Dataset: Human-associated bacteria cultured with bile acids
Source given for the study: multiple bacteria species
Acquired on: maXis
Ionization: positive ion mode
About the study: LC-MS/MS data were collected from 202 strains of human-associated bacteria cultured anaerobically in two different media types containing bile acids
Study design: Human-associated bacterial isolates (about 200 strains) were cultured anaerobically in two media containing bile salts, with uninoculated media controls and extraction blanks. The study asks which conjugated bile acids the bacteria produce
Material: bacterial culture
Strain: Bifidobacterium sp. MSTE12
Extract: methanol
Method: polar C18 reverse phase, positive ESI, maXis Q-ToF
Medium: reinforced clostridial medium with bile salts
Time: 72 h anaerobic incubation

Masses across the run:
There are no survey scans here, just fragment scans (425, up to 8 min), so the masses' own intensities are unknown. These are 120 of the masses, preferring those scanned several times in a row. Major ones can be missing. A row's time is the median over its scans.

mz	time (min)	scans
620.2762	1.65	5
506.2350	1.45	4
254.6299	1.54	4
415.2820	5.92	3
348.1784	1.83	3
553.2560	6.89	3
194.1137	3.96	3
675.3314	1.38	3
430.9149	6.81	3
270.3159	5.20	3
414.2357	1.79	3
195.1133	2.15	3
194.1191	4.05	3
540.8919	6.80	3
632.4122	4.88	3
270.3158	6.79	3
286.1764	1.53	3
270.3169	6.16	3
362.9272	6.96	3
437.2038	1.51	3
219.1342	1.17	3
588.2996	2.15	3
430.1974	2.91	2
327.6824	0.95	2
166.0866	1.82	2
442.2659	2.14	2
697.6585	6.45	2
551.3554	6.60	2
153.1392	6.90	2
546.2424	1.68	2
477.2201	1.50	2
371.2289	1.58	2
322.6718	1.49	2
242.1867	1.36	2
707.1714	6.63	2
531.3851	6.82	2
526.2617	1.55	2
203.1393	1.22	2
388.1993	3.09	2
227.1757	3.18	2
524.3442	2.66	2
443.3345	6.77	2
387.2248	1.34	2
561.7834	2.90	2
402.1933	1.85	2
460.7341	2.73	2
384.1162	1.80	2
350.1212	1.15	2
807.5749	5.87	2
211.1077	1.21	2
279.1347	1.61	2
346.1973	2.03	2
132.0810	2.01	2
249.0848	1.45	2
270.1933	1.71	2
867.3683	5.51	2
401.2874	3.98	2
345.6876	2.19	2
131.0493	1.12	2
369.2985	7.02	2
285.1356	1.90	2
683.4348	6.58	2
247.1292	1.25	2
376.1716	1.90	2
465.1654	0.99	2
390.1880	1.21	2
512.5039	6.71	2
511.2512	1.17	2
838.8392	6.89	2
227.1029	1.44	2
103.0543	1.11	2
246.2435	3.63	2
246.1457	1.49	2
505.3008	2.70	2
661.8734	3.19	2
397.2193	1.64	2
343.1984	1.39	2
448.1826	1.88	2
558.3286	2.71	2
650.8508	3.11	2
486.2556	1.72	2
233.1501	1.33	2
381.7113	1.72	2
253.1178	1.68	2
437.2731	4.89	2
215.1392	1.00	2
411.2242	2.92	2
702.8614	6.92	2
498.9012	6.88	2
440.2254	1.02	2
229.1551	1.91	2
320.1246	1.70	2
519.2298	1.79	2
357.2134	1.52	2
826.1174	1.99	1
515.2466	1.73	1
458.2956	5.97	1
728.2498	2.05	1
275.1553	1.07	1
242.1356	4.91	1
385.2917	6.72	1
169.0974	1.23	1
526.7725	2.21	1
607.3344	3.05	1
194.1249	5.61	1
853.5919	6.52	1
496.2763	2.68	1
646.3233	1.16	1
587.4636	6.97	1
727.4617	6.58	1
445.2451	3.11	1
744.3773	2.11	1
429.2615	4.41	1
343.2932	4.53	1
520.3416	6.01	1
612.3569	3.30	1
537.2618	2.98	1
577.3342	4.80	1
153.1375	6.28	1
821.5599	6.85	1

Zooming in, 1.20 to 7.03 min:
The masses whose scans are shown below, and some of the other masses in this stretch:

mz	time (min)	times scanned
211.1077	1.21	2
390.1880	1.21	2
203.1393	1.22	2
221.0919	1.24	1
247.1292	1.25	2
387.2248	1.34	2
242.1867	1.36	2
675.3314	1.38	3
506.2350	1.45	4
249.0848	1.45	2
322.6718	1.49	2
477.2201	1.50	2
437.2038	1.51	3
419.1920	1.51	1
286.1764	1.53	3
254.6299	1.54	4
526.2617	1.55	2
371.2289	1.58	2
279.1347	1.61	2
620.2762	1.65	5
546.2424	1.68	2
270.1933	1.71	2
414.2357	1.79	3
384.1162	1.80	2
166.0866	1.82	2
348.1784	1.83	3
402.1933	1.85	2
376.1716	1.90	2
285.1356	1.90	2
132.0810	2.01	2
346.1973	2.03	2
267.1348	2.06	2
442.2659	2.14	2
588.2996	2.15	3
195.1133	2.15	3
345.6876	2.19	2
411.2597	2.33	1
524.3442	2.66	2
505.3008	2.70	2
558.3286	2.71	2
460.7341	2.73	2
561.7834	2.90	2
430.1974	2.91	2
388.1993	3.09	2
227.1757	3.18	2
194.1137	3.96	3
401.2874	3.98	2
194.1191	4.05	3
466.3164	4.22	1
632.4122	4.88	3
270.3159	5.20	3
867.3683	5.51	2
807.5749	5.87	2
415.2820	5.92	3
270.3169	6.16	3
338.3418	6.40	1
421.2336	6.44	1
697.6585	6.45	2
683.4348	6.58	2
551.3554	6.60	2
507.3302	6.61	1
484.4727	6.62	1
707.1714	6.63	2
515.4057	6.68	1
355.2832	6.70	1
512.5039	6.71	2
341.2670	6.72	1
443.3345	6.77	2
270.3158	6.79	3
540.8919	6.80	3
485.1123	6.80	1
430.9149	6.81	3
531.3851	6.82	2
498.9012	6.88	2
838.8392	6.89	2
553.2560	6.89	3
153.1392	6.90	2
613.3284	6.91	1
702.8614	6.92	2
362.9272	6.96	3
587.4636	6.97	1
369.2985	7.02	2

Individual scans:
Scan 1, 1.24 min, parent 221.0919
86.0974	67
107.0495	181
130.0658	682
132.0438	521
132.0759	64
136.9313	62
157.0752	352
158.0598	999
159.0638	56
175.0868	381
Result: Ion C11H13N2O3+, likely [M+H]+ of C11H12N2O3; structure open. Confidence 0.95. Likely class: Indoles and derivatives.
Peaks: 107.0495 C7H7O+ (C4H6N2O2 lost); 130.0658 C9H8N+ (C2H5NO3 lost); 132.0438 C8H6NO+ (C3H7NO2 lost); 157.0752 C10H9N2+ (CH2O2 + H2O lost); 158.0598 C10H8NO+ (CH5NO2 lost); 175.0868 C10H11N2O+ (CH2O2 lost)
Chance of each structure for C11H12N2O3 [M+H]+: 0.39 Oxindolylalanine, NC(CC1C(=O)Nc2ccccc21)C(=O)O; 0.05 2-amino-3-(3-hydroxyindol-3-yl)propanoic acid, NC(CC1(O)C=Nc2ccccc21)C(=O)O; 0.04 2-(3-amino-2-oxo-3,4-dihydro-1H-quinolin-4-yl)acetic acid, NC1C(=O)Nc2ccccc2C1CC(=O)O; 0.03 NC1CC2(O)C(O)c3ccccc3N2C1=O (in silico); 0.49 other

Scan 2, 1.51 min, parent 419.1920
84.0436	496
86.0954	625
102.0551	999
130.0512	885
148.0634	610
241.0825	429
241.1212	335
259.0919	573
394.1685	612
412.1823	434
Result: Ion formula C20H27N4O6+; adduct and structure open. This ion alone may not settle the call. Confidence 0.96.
Peaks: 84.0436 C4H6NO+; 102.0551 C4H8NO2+; 148.0634 C8H8N2O+•; 241.0825 C10H13N2O5+ (C10H14N2O lost); 259.0919 C10H15N2O6+ (C10H12N2 lost)

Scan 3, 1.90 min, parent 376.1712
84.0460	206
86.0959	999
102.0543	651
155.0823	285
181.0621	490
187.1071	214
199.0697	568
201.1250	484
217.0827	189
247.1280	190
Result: Ion C15H26N3O8+, likely [M+H]+ of C15H25N3O8; structure open. Confidence 0.91.
Peaks: 86.0959 C5H12N+; 102.0543 C4H8NO2+; 155.0823 C7H11N2O2+; 187.1071 C8H15N2O3+ (C7H11NO5 lost); 201.1250 C12H15N3+•; 217.0827 C8H13N2O5+ (C7H13NO3 lost); 247.1280 C10H19N2O5+ (C5H7NO3 lost)
Chance of each structure for C15H25N3O8 [M+H]+: 0.17 Glu-Asp-Leu, CC(C)CC(NC(=O)C(CC(=O)O)NC(=O)C(N)CCC(=O)O)C(=O)O; 0.08 Glu-Asp-Ile, CCC(C)C(NC(=O)C(CC(=O)O)NC(=O)C(N)CCC(=O)O)C(=O)O; 0.75 other

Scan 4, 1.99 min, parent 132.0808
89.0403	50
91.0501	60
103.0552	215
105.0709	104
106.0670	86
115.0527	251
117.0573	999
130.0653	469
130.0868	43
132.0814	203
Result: Ion formula C9H10N+; adduct and structure open. This scan alone may not settle the call.

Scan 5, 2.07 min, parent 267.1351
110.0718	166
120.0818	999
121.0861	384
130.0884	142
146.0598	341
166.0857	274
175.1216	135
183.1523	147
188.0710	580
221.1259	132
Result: Ion C13H19N2O4+, likely [M+H]+ of C13H18N2O4; structure open. Confidence 0.78. Likely class: Carboxylic acids and derivatives. This scan alone may not settle the call.
Peaks: 146.0598 C9H8NO+ (C4H11NO3 lost); 166.0857 C9H12NO2+ (C4H7NO2 lost); 188.0710 C11H10NO2+

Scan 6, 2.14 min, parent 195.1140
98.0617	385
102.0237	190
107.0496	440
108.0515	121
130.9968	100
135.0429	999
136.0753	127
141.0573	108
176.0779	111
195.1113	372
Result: Ion formula C10H15N2O2+; adduct and structure open. This scan alone may not settle the call.

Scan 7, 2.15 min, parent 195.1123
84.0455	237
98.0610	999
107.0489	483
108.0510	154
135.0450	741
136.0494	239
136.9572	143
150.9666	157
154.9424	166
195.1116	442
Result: Ion formula probably C10H15N2O2+.

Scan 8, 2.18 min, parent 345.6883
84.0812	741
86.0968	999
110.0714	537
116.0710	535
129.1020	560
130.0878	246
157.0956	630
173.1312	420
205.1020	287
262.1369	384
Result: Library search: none. No confident formula. Low-mass fragments fit 116.0710 C5H10NO2+, 86.0968 C5H12N+, 84.0812 C5H10N+. Possible markers: 86.0968 (leucine or isoleucine immonium), 84.0812 (lysine or pipecolate immonium).

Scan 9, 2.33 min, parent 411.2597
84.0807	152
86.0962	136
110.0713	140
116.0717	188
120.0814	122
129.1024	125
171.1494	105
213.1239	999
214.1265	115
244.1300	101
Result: Ion C20H35N4O5+, likely [M+H]+ of C20H34N4O5; structure open. Confidence 0.97. Likely class: Polypeptides.
Peaks: 84.0807 C5H10N+; 86.0962 C5H12N+; 110.0713 C5H8N3+; 120.0814 C8H10N+; 129.1024 C6H13N2O+; 171.1494 C9H19N2O+; 213.1239 C10H17N2O3+ (C10H18N2O2 lost); 244.1300 C10H18N3O4+ (C10H17NO lost)
Chance of each structure for C20H34N4O5 [M+H]+: 0.48 CC(C)C(N)C(=O)NC(C(=O)N1CCCC1C(=O)N1CCCC1C(=O)O)C(C)C; 0.52 other

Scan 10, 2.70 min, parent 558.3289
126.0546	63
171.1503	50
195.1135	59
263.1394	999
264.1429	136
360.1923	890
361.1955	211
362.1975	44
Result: Likely CC(C)C(N)C(=O)NC(C(=O)N1CCCC1C(=O)N1CCCC1C(=O)NC(Cc1ccccc1)C(=O)O)C(C)C or a close isomer (C29H43N5O6, [M+H]+). Confidence 0.78. Likely class: Polypeptides.
Peaks: 126.0546 C6H8NO2+; 195.1135 C10H15N2O2+; 263.1394 C14H19N2O3+; 360.1923 C19H26N3O4+ (C10H18N2O2 lost)

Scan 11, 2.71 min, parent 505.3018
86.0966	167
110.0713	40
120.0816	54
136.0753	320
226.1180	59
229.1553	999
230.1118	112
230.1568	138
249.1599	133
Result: Tentatively CCC(C)C(NC(=O)C1CCCN1C(=O)C(NC(=O)C(N)Cc1ccc(O)cc1)C(C)CC)C(=O)O or a related isomer (C26H40N4O6, [M+H]+). Confidence 0.52.
Peaks: 86.0966 C5H12N+; 110.0713 C5H8N3+; 120.0816 C8H10N+; 136.0753 C8H10NO+; 226.1180 C10H16N3O3+; 229.1553 C11H21N2O3+; 249.1599 C14H21N2O2+
Chance of each structure for C26H40N4O6 [M+H]+: 0.38 CCC(C)C(NC(=O)C1CCCN1C(=O)C(NC(=O)C(N)Cc1ccc(O)cc1)C(C)CC)C(=O)O; 0.03 CCC(C)C(NC(=O)C1CCCN1C(=O)C(CC(C)C)NC(=O)C(N)Cc1ccc(O)cc1)C(=O)O (in silico); 0.03 CCC(C)C(NC(=O)C(N)Cc1ccc(O)cc1)C(=O)N1CCCC1C(=O)NC(CC(C)C)C(=O)O (in silico); 0.56 other

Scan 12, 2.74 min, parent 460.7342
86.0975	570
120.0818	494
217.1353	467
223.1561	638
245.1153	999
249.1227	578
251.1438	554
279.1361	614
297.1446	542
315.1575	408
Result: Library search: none. No confident formula.

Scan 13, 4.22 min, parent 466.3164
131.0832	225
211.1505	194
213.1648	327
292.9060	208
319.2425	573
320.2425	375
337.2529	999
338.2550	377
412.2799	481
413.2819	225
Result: Ion formula C26H44NO6+; adduct and structure open. Confidence 0.98. Likely class: Steroids and steroid derivatives.
Peaks: 213.1648 C16H21+; 319.2425 C24H31+; 320.2425 C16H34NO5+ (C10H10O lost); 337.2529 C24H33O+; 412.2799 C23H40O6+•

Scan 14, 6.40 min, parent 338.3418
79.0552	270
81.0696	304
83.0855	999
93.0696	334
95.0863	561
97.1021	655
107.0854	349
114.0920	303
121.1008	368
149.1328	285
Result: Ion C22H44NO+, likely [M+H]+ of C22H43NO; structure open. Confidence 0.95. Likely class: Fatty Acyls.
Peaks: 79.0552 C6H7+; 81.0696 C6H9+; 83.0855 C6H11+; 93.0696 C7H9+; 95.0863 C7H11+; 97.1021 C7H13+; 107.0854 C8H11+; 114.0920 C6H12NO+; 121.1008 C9H13+; 149.1328 C11H17+

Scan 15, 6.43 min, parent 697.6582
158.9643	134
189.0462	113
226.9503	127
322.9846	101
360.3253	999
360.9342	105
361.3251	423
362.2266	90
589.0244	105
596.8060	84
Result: Appears at about the same time as scan 14, and together they fit one molecule, C22H43NO, as [M+H]+ there and [2M+Na]+ here. So this ion is probably C44H86N2NaO2+.

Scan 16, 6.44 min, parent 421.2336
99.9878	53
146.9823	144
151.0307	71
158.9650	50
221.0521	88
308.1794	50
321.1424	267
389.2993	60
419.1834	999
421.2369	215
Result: Ion formula C18H39NaO7P+; adduct and structure open. Much of the strong signal is not assigned to this ion.

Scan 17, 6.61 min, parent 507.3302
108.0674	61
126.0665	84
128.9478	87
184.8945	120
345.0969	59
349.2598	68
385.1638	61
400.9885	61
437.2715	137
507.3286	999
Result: Ion formula probably C29H47O7+. This scan alone may not settle the call.

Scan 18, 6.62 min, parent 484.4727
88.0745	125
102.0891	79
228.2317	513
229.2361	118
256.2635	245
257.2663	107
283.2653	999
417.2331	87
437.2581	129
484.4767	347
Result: Ion formula probably C30H62NO3+.

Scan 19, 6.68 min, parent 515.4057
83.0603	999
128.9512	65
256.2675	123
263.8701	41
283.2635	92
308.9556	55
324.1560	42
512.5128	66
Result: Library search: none. Tentative formulas, best first: C28H55N2O6+ 0.11. Low-mass fragments fit 83.0603 C4H7N2+.

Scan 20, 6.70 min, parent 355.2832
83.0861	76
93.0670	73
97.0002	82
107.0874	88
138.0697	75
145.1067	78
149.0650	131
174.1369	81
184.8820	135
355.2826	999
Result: Ion formula probably C21H39O4+. This scan alone may not settle the call.

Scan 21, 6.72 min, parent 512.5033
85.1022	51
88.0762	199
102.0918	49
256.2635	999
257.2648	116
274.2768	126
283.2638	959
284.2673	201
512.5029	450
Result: Ion formula C32H66NO3+; adduct and structure open. This scan alone may not settle the call. Confidence 0.95.
Peaks: 88.0762 C4H10NO+; 102.0918 C5H12NO+; 256.2635 C16H34NO+; 283.2638 C18H35O2+; 512.5029 C32H66NO3+ precursor

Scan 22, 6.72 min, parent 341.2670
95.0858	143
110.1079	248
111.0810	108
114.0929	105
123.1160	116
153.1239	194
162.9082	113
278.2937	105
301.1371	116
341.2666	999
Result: Ion formula probably C20H37O4+. This scan alone may not settle the call.

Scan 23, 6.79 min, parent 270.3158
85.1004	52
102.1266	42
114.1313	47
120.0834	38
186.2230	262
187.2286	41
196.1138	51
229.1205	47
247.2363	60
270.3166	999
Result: Ion formula C18H40N+; adduct and structure open.

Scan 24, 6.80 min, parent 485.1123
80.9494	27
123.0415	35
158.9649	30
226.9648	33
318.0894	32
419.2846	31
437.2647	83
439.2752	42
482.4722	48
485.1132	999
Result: Ion formula probably C23H21F3N2NaO3S+. This ion alone may not settle the call.

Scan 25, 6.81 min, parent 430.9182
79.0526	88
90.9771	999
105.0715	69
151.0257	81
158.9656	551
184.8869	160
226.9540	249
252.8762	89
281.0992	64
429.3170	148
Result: Reads as inorganic or metal-containing ion. Confidence 0.80.

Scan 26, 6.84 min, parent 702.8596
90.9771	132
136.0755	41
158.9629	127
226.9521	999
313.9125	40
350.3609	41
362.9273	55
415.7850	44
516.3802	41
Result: Reads as salt cluster ion. This scan alone may not settle the call. Confidence 0.80.

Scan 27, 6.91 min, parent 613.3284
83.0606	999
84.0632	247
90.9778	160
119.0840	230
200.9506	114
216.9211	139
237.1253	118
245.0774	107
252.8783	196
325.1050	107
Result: Ion formula probably C34H37N12+. This scan alone may not settle the call. Much of the strong signal is not assigned to this ion.

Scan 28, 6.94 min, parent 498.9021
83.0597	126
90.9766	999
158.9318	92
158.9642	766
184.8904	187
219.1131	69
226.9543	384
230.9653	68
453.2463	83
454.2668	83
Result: Reads as salt cluster ion. Confidence 0.80.

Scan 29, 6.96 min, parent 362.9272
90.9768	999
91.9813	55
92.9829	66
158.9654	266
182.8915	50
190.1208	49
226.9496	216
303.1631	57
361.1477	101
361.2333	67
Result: Reads as salt cluster ion. Confidence 0.80.

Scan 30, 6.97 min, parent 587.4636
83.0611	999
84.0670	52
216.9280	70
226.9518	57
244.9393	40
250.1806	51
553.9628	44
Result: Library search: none. Tentative formulas, best first: C32H63N2O7+ 0.08. Low-mass fragments fit 83.0611 C4H7N2+.

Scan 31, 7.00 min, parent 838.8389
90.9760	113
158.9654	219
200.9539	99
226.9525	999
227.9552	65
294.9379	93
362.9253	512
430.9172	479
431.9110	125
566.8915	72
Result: Reads as salt cluster ion. Confidence 0.71.

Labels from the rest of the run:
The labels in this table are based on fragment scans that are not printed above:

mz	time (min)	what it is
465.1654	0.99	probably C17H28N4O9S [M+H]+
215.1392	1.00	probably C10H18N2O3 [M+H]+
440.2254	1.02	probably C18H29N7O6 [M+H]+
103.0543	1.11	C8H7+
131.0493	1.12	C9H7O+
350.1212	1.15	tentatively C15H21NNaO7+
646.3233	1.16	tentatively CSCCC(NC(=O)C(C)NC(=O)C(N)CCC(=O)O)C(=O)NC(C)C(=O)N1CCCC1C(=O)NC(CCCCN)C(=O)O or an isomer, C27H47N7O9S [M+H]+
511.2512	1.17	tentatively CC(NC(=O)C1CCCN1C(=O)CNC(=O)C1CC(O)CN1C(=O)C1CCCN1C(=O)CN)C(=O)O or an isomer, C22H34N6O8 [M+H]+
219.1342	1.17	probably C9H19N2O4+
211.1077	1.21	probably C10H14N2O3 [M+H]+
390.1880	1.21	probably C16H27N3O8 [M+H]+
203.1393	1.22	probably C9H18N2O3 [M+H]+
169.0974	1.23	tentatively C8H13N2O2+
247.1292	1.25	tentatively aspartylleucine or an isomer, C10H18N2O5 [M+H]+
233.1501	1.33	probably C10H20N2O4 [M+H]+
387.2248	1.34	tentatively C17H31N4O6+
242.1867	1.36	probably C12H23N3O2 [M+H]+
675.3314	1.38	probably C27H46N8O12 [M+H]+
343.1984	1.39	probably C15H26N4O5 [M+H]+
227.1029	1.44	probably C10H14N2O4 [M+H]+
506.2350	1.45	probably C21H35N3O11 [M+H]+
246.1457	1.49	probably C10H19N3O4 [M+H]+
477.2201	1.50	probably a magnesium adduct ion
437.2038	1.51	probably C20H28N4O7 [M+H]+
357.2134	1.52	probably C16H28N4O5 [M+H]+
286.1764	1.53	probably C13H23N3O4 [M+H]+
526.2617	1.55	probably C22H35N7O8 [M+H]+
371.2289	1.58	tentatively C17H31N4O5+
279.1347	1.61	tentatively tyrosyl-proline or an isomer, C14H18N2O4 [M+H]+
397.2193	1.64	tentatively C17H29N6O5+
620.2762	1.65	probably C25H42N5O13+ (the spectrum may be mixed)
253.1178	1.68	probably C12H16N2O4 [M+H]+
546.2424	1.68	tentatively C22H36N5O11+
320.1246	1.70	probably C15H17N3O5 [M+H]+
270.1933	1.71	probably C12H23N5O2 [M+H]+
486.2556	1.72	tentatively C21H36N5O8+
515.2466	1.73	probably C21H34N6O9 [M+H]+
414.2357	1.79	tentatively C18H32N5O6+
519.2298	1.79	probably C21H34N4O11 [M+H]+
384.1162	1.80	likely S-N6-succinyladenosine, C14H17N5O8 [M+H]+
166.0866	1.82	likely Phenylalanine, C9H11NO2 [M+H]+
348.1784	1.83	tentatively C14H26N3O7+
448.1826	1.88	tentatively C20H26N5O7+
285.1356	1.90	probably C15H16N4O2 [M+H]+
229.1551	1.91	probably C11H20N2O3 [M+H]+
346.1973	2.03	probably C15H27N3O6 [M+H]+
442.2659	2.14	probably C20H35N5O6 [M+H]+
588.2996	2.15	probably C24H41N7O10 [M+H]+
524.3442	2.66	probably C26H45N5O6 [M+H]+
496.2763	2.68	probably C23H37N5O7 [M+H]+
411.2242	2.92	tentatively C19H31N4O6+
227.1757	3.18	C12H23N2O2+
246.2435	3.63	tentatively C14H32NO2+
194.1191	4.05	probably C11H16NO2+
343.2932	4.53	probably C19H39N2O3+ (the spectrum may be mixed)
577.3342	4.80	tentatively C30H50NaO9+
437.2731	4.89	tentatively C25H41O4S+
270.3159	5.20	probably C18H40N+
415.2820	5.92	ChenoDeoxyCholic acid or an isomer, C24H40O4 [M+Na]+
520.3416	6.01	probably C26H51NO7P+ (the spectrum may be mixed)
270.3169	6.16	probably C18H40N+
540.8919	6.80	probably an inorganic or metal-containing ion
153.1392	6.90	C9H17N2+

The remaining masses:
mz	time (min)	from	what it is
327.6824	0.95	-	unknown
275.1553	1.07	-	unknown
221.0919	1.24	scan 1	probably C11H12N2O3 [M+H]+
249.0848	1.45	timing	probably [M+Na]+ of the molecule that gives 227.1029 (C10H14N2O4)
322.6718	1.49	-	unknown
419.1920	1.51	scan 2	probably C20H27N4O6+
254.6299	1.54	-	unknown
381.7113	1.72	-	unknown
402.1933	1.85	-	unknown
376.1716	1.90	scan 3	probably C15H25N3O8 [M+H]+
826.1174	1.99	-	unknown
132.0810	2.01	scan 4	probably C9H10N+
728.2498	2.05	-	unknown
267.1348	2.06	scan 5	probably C13H18N2O4 [M+H]+
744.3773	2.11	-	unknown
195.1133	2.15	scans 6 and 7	probably C10H15N2O2+
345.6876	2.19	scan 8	unknown
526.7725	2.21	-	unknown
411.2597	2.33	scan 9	probably C20H34N4O5 [M+H]+
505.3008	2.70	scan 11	tentatively CCC(C)C(NC(=O)C1CCCN1C(=O)C(NC(=O)C(N)Cc1ccc(O)cc1)C(C)CC)C(=O)O or an isomer, C26H40N4O6 [M+H]+
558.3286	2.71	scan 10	likely CC(C)C(N)C(=O)NC(C(=O)N1CCCC1C(=O)N1CCCC1C(=O)NC(Cc1ccccc1)C(=O)O)C(C)C or an isomer, C29H43N5O6 [M+H]+
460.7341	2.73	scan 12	unknown
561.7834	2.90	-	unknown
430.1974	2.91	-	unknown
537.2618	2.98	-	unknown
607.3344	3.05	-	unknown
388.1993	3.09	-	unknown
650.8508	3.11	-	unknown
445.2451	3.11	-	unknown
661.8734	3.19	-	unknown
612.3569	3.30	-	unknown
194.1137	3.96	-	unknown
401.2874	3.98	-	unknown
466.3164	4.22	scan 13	C26H44NO6+
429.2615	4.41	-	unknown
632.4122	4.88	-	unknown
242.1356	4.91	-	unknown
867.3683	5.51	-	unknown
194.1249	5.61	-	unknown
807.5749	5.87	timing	probably [2M+Na]+ of the molecule that gives 415.2820 (ChenoDeoxyCholic acid or an isomer)
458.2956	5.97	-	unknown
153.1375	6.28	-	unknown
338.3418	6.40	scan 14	probably C22H43NO [M+H]+
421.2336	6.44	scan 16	probably C18H39NaO7P+ (the spectrum may be mixed)
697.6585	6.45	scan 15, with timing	probably [2M+Na]+ of the molecule that gives 338.3418 (C22H43NO)
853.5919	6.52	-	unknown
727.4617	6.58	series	likely a PEG-type polymer or detergent, one of a series 44.026 Da apart in neutral mass
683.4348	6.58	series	likely a PEG-type polymer or detergent, one of a series 44.026 Da apart in neutral mass
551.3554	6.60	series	likely a PEG-type polymer or detergent, one of a series 44.026 Da apart in neutral mass
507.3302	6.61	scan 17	tentatively C29H47O7+, in a PEG-type series, so probably a contaminant
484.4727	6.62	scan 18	tentatively C30H62NO3+
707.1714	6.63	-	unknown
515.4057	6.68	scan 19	unknown
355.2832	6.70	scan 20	tentatively C21H39O4+
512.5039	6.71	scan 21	probably C32H66NO3+
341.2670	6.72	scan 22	tentatively C20H37O4+
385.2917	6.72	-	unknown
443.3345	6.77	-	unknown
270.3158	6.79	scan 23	probably C18H40N+
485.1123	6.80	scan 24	tentatively C23H21F3N2NaO3S+
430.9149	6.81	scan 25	probably an inorganic or metal-containing ion
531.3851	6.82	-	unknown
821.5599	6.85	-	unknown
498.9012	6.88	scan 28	probably a salt cluster ion
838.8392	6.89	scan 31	probably a salt cluster ion
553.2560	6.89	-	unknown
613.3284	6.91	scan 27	tentatively C34H37N12+ (the spectrum may be mixed)
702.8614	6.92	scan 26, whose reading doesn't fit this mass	unknown
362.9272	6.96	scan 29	probably a salt cluster ion
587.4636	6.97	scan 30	unknown
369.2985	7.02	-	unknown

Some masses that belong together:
- At 1.44 min, 2 masses probably come from one molecule, C10H14N2O4: 227.1029 [M+H]+ and 249.0848 [M+Na]+.
- At 5.92 min, 2 masses probably come from one molecule, ChenoDeoxyCholic acid or an isomer (C24H40O4): 415.2820 [M+Na]+ and 807.5749 [2M+Na]+.
- At 6.40 min, 2 masses probably come from one molecule, C22H43NO: 338.3418 [M+H]+ and 697.6585 [2M+Na]+.